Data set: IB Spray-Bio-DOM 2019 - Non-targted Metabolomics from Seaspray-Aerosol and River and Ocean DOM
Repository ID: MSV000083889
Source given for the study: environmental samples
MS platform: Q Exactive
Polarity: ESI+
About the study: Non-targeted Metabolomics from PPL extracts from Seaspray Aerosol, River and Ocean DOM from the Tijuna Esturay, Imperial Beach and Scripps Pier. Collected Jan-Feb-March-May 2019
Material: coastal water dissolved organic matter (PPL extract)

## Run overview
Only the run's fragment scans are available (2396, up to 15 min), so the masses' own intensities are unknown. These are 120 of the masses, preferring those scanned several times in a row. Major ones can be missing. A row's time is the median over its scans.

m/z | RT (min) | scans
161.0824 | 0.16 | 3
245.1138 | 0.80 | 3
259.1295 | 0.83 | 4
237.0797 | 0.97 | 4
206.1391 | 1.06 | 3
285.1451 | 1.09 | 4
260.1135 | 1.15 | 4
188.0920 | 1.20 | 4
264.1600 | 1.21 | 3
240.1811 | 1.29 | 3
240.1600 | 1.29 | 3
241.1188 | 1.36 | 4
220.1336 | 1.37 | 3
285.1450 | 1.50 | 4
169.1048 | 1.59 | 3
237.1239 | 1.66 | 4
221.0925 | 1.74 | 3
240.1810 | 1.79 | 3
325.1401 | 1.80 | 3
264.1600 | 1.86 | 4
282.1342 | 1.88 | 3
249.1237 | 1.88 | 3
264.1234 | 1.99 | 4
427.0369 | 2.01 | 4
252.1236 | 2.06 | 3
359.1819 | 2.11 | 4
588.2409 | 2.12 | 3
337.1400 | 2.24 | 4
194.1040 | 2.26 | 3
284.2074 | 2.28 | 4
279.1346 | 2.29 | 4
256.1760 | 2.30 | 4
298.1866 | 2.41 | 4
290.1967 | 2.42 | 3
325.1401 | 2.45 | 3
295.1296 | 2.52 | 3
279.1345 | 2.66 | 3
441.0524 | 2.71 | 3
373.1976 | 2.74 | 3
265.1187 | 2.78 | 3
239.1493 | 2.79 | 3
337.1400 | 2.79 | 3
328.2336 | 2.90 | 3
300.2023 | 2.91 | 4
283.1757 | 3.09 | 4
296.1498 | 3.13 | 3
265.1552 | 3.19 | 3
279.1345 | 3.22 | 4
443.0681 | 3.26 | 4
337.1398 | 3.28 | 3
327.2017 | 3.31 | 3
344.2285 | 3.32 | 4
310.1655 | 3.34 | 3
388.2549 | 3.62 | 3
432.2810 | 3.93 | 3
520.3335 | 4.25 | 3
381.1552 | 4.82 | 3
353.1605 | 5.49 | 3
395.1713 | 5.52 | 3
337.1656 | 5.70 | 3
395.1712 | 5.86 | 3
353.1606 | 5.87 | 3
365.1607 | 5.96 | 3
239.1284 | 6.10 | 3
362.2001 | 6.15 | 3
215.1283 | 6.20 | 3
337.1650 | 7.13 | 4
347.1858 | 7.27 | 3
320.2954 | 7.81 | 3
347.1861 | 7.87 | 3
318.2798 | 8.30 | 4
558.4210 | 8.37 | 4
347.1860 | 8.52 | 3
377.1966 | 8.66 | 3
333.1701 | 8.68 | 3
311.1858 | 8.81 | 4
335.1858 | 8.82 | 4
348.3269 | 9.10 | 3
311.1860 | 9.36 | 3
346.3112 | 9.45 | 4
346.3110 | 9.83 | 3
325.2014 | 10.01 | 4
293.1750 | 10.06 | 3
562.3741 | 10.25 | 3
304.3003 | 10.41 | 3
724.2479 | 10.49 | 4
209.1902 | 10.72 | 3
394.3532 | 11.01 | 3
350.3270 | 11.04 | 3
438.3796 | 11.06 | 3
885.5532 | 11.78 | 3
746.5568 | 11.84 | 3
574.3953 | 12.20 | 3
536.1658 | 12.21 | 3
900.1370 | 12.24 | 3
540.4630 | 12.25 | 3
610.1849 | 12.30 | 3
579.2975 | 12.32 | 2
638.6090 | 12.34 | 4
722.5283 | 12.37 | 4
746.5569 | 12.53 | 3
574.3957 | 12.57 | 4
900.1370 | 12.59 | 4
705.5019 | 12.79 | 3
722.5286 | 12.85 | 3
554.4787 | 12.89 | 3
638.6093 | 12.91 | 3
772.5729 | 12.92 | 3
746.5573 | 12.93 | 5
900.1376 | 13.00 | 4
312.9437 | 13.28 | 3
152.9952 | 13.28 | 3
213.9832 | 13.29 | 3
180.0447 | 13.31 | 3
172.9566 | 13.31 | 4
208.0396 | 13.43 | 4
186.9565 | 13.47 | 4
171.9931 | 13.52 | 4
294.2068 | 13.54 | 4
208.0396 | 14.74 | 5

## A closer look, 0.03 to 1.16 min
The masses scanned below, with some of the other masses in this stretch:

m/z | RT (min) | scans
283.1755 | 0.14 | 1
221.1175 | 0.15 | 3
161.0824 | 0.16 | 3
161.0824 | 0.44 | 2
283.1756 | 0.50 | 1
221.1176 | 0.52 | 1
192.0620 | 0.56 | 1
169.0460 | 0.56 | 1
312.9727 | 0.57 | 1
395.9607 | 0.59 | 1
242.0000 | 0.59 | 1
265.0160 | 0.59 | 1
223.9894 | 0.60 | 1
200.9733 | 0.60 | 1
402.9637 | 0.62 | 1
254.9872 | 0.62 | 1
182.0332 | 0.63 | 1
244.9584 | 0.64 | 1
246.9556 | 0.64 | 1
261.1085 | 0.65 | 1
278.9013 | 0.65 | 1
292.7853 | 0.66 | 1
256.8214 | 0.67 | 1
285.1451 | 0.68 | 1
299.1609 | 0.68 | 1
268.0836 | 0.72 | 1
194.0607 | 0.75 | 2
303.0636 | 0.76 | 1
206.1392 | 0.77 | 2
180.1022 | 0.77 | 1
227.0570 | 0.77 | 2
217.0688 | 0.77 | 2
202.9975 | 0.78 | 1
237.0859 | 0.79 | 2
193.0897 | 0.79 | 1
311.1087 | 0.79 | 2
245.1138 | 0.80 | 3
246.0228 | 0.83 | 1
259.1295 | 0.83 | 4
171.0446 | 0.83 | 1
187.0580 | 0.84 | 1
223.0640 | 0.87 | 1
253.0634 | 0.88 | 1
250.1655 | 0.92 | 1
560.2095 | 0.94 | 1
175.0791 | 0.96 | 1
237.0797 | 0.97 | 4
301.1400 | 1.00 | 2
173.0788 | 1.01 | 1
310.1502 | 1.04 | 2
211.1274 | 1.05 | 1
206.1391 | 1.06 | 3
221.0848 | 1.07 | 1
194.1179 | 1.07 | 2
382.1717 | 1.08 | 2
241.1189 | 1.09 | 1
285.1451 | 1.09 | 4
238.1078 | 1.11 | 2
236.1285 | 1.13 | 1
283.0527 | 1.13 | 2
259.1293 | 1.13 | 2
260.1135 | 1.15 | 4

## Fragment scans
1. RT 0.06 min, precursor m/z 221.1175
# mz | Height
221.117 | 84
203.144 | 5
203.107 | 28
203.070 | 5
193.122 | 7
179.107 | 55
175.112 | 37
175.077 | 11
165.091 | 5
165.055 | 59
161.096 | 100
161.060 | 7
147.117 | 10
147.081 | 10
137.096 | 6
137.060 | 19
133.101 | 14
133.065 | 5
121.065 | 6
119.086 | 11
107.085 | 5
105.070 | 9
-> The ion is C13H17O3+. Estimated probability 1.00.

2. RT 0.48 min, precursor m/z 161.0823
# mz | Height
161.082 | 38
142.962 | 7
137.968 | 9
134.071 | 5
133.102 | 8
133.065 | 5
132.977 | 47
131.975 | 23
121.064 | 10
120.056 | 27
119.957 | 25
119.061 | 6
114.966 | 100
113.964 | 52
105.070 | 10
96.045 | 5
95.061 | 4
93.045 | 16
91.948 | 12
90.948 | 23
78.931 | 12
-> The ion is C8H9N4+. A better scan would help confirm this. Much of the strong signal is not assigned to this ion.

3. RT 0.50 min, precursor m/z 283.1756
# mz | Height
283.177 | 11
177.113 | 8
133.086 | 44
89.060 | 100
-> Formula C12H26O7, ion [M+H]+. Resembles Hexaethylene glycol (OCCOCCOCCOCCOCCOCCO) but not peak for peak; possibly an isomer.

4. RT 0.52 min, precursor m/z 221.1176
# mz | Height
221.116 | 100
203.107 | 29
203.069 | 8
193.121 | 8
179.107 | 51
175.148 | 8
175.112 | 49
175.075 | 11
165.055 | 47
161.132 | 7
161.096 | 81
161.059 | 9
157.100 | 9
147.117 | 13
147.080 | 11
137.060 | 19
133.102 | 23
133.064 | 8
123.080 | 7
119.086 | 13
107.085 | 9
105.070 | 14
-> Ion C13H17O3+, likely [M+H]+ of C13H16O3; structure open. Estimated probability 0.78.
Candidates for C13H16O3 [M+H]+, with the chance of each: 0.15 CC(=O)C=CC12OC1(C)C=CC(=O)C2(C)C; 0.05 7-tert-butyl-1-oxaspiro[4.5]deca-6,9-diene-2,8-dione, CC(C)(C)C1=CC2(C=CC1=O)CCC(=O)O2; 0.80 not listed

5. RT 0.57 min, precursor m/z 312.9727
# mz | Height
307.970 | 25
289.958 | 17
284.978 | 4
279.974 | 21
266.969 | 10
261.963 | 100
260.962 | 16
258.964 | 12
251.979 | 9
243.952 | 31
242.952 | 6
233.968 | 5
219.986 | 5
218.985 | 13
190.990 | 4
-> Reads as inorganic or metal-containing ion. Estimated probability 0.80.

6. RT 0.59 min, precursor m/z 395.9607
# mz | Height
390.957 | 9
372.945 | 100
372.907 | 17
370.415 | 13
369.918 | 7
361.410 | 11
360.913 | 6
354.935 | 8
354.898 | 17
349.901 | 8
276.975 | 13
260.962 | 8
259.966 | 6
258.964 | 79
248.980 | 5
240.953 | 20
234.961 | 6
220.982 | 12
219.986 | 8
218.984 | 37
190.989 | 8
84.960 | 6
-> Reads as inorganic or metal-containing ion. Estimated probability 0.80.

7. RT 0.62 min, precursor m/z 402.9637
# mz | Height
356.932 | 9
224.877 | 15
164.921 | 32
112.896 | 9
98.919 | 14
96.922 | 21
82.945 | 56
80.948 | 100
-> Reads as inorganic or metal-containing ion. Estimated probability 0.80.

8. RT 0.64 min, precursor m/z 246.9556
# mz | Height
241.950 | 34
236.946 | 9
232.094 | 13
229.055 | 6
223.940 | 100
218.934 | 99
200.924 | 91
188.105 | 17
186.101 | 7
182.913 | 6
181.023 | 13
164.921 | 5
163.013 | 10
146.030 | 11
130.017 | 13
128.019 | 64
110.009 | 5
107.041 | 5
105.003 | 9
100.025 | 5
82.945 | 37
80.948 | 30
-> Reads as inorganic or metal-containing ion. Estimated probability 0.80.

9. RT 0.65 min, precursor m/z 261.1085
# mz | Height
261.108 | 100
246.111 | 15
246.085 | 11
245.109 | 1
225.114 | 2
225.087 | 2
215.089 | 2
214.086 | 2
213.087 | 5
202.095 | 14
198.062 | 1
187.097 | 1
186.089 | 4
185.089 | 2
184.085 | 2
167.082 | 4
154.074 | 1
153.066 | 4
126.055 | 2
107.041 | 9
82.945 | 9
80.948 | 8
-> Neutral losses: 2 H2O to 225.087. Ion C10H17N2O6+, likely [M+H]+ of C10H16N2O6; structure open.

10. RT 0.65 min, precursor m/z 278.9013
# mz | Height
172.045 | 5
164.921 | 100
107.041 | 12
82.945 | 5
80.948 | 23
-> Reads as inorganic or metal-containing ion. Estimated probability 0.80.

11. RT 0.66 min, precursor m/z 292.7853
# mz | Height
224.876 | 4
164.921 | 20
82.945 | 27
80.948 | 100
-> Reads as inorganic or metal-containing ion. Estimated probability 0.80.

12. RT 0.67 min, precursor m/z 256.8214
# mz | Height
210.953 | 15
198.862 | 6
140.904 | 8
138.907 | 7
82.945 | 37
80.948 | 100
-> Reads as inorganic or metal-containing ion. Estimated probability 0.80.

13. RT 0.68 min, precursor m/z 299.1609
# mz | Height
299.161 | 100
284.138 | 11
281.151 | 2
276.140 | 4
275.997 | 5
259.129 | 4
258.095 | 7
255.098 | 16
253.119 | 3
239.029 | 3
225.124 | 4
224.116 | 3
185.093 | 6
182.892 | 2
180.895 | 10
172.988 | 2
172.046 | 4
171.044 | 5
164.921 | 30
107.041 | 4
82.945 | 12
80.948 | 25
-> Neutral losses: C2H6O to 253.119. No formula scored well. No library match.

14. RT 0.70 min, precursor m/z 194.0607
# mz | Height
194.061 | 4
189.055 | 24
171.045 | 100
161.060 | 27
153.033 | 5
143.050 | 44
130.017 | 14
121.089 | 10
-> Reads as calcium adduct ion (CaC7H12N3O+). Estimated probability 0.75.

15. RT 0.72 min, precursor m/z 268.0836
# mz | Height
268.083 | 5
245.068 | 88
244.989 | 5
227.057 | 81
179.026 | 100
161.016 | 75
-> Reads as calcium adduct ion (CaC9H19NO4Na+). Estimated probability 0.68.

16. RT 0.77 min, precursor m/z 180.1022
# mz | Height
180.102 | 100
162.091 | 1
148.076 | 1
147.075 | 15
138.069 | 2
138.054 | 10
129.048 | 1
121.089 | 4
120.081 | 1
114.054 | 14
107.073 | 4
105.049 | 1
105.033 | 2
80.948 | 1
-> Ion C10H14NO2+, likely [M+H]+ of C10H13NO2; structure open.

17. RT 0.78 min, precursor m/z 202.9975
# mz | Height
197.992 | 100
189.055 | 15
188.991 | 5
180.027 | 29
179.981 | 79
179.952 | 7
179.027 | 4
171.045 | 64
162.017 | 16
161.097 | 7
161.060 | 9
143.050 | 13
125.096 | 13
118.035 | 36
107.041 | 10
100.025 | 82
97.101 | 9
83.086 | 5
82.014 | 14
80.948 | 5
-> No formula scored well. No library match.

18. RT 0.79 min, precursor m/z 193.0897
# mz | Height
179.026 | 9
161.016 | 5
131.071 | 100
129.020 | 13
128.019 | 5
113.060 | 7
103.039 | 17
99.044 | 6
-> Ion C8H17O3S+, likely [M]+ of C8H17O3S; structure open. Estimated probability 0.72.
Candidates for C8H17O3S [M]+, with the chance of each: 0.14 COC(=O)CC(O)CC[S+](C)C (in silico); 0.86 not listed

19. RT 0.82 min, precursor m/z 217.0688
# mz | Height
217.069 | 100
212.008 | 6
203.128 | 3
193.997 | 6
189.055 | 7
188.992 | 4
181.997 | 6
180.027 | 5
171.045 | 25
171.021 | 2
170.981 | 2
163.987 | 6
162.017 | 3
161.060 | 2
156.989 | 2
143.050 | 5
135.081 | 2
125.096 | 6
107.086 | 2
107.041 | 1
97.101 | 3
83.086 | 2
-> The ion is C7H14NaO6+. Another ion of the same compound would help confirm this.

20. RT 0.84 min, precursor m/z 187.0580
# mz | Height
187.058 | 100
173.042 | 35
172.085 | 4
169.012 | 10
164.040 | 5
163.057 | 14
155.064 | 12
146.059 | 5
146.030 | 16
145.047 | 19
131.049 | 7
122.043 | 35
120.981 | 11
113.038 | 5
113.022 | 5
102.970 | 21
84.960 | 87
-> Neutral losses: C2H2O to 145.047. Ion formula probably C6H12NaO5+. A better scan would help confirm this.

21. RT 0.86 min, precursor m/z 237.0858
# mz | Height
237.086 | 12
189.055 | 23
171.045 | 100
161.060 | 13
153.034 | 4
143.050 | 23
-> Reads as calcium adduct ion (CaC11H19NS+). Estimated probability 0.50.

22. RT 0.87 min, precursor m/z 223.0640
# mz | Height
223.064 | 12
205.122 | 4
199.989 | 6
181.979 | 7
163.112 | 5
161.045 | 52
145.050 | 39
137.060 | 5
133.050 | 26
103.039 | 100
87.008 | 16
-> Small ions: 161.045 C6H9O5+, 145.050 C6H9O4+, 133.050 C5H9O4+, 103.039 C4H7O3+, 87.008 C3H3O3+. No formula scored well. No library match.

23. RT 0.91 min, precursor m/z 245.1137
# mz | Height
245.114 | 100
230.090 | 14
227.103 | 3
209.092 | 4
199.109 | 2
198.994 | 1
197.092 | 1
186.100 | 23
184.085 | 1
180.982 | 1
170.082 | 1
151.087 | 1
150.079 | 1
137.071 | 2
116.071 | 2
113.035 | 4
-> Neutral losses: H2O to 227.103, 2 H2O to 209.092, CH2O2 to 199.109. [M+H]+ of C10H16N2O5, probably Palythine, COC1=C(NCC(=O)O)CC(O)(CO)CC1=N. Estimated probability 0.77. Class: Carboxylic acids and derivatives.
Candidates for C10H16N2O5 [M+H]+, with the chance of each: 0.77 Palythine, COC1=C(NCC(=O)O)CC(O)(CO)CC1=N; 0.23 not listed

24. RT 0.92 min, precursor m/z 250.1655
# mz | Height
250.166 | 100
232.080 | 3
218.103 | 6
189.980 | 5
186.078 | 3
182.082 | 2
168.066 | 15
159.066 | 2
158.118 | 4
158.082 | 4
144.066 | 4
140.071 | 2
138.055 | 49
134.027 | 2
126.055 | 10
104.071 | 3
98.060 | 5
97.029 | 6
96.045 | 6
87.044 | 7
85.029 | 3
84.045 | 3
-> Ion formula probably C11H24NO5+. Another ion of the same compound would help confirm this.

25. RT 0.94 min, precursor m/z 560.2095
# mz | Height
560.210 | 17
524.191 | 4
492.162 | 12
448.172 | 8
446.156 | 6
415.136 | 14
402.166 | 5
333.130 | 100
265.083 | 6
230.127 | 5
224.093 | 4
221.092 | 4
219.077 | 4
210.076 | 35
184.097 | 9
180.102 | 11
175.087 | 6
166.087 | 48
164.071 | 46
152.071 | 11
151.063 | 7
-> Small ions: 166.087 C9H12NO2+, 152.071 C8H10NO2+. Formula candidates: C23H34N3O13+, score 0.58. Top candidate: [M+H]+ of C23H33N3O13. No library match.

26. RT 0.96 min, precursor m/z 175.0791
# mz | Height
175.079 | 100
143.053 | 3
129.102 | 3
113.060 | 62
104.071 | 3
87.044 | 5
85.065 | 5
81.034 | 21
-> Ion formula probably C8H15O2S+. Estimated probability 0.65.

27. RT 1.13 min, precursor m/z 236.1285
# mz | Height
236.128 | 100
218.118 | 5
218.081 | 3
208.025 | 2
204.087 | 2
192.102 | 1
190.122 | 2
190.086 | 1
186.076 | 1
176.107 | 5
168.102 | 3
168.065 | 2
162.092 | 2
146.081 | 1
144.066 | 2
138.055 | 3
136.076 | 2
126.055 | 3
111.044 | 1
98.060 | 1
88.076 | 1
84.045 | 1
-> The ion is C13H18NO3+. Estimated probability 0.99.

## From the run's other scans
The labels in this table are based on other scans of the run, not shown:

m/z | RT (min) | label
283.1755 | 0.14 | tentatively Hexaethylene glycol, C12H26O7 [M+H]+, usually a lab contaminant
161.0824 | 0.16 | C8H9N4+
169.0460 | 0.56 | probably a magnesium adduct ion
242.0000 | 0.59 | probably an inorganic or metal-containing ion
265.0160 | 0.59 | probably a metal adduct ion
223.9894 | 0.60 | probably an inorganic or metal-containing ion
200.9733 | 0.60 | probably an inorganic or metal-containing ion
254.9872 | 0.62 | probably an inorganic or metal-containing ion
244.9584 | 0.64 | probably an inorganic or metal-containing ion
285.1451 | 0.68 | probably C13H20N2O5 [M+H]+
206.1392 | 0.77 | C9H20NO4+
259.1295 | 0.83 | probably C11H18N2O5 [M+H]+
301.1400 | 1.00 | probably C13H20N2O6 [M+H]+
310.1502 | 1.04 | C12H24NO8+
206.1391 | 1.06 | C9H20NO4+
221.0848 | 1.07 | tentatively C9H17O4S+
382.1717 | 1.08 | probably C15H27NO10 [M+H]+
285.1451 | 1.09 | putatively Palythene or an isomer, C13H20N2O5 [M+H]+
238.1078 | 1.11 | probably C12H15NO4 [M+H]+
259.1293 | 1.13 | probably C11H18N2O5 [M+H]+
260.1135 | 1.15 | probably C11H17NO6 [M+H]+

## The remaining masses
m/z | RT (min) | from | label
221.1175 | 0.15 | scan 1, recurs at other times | C13H17O3+ (perhaps background, or a peak's tail)
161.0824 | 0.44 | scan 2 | probably C8H9N4+ (the spectrum may be mixed)
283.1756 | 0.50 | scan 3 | tentatively Hexaethylene glycol or an isomer, C12H26O7 [M+H]+, usually a lab contaminant
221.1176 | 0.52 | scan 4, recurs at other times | probably C13H16O3 [M+H]+ (perhaps background, or a peak's tail)
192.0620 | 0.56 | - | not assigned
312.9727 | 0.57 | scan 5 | probably an inorganic or metal-containing ion
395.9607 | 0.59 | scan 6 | probably an inorganic or metal-containing ion
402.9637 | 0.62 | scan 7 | probably an inorganic or metal-containing ion
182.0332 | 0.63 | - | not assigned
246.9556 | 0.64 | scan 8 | probably an inorganic or metal-containing ion
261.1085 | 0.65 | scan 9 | probably C10H16N2O6 [M+H]+
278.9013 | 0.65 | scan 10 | probably an inorganic or metal-containing ion
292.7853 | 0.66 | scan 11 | probably an inorganic or metal-containing ion
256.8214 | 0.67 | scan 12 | probably an inorganic or metal-containing ion
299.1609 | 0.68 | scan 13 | not assigned
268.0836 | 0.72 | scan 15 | probably a calcium adduct ion
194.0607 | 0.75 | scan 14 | probably a calcium adduct ion
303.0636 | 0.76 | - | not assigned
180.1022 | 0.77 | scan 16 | probably C10H13NO2 [M+H]+
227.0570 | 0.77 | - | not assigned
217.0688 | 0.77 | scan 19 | probably C7H14NaO6+
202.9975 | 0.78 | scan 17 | not assigned
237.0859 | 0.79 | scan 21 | probably a calcium adduct ion
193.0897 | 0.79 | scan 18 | probably C8H17O3S [M]+
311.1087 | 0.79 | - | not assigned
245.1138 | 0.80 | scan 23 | likely Palythine, C10H16N2O5 [M+H]+
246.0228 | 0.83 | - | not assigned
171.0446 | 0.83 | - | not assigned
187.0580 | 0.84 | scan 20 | tentatively C6H12NaO5+
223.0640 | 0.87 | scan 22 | not assigned
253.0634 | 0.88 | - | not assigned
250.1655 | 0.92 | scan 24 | tentatively C11H24NO5+
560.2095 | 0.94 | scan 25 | not assigned
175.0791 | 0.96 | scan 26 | tentatively C8H15O2S+
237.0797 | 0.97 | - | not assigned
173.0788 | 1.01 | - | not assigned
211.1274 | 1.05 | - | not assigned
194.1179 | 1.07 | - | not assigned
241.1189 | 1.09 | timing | probably [M+H-H2O]+ of the molecule that gives 259.1293 (C11H18N2O5)
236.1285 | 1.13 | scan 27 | C13H18NO3+
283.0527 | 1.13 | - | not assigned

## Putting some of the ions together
- At 1.13 min, 2 masses probably come from one molecule, C11H18N2O5: 259.1293 [M+H]+ and 241.1189 [M+H-H2O]+.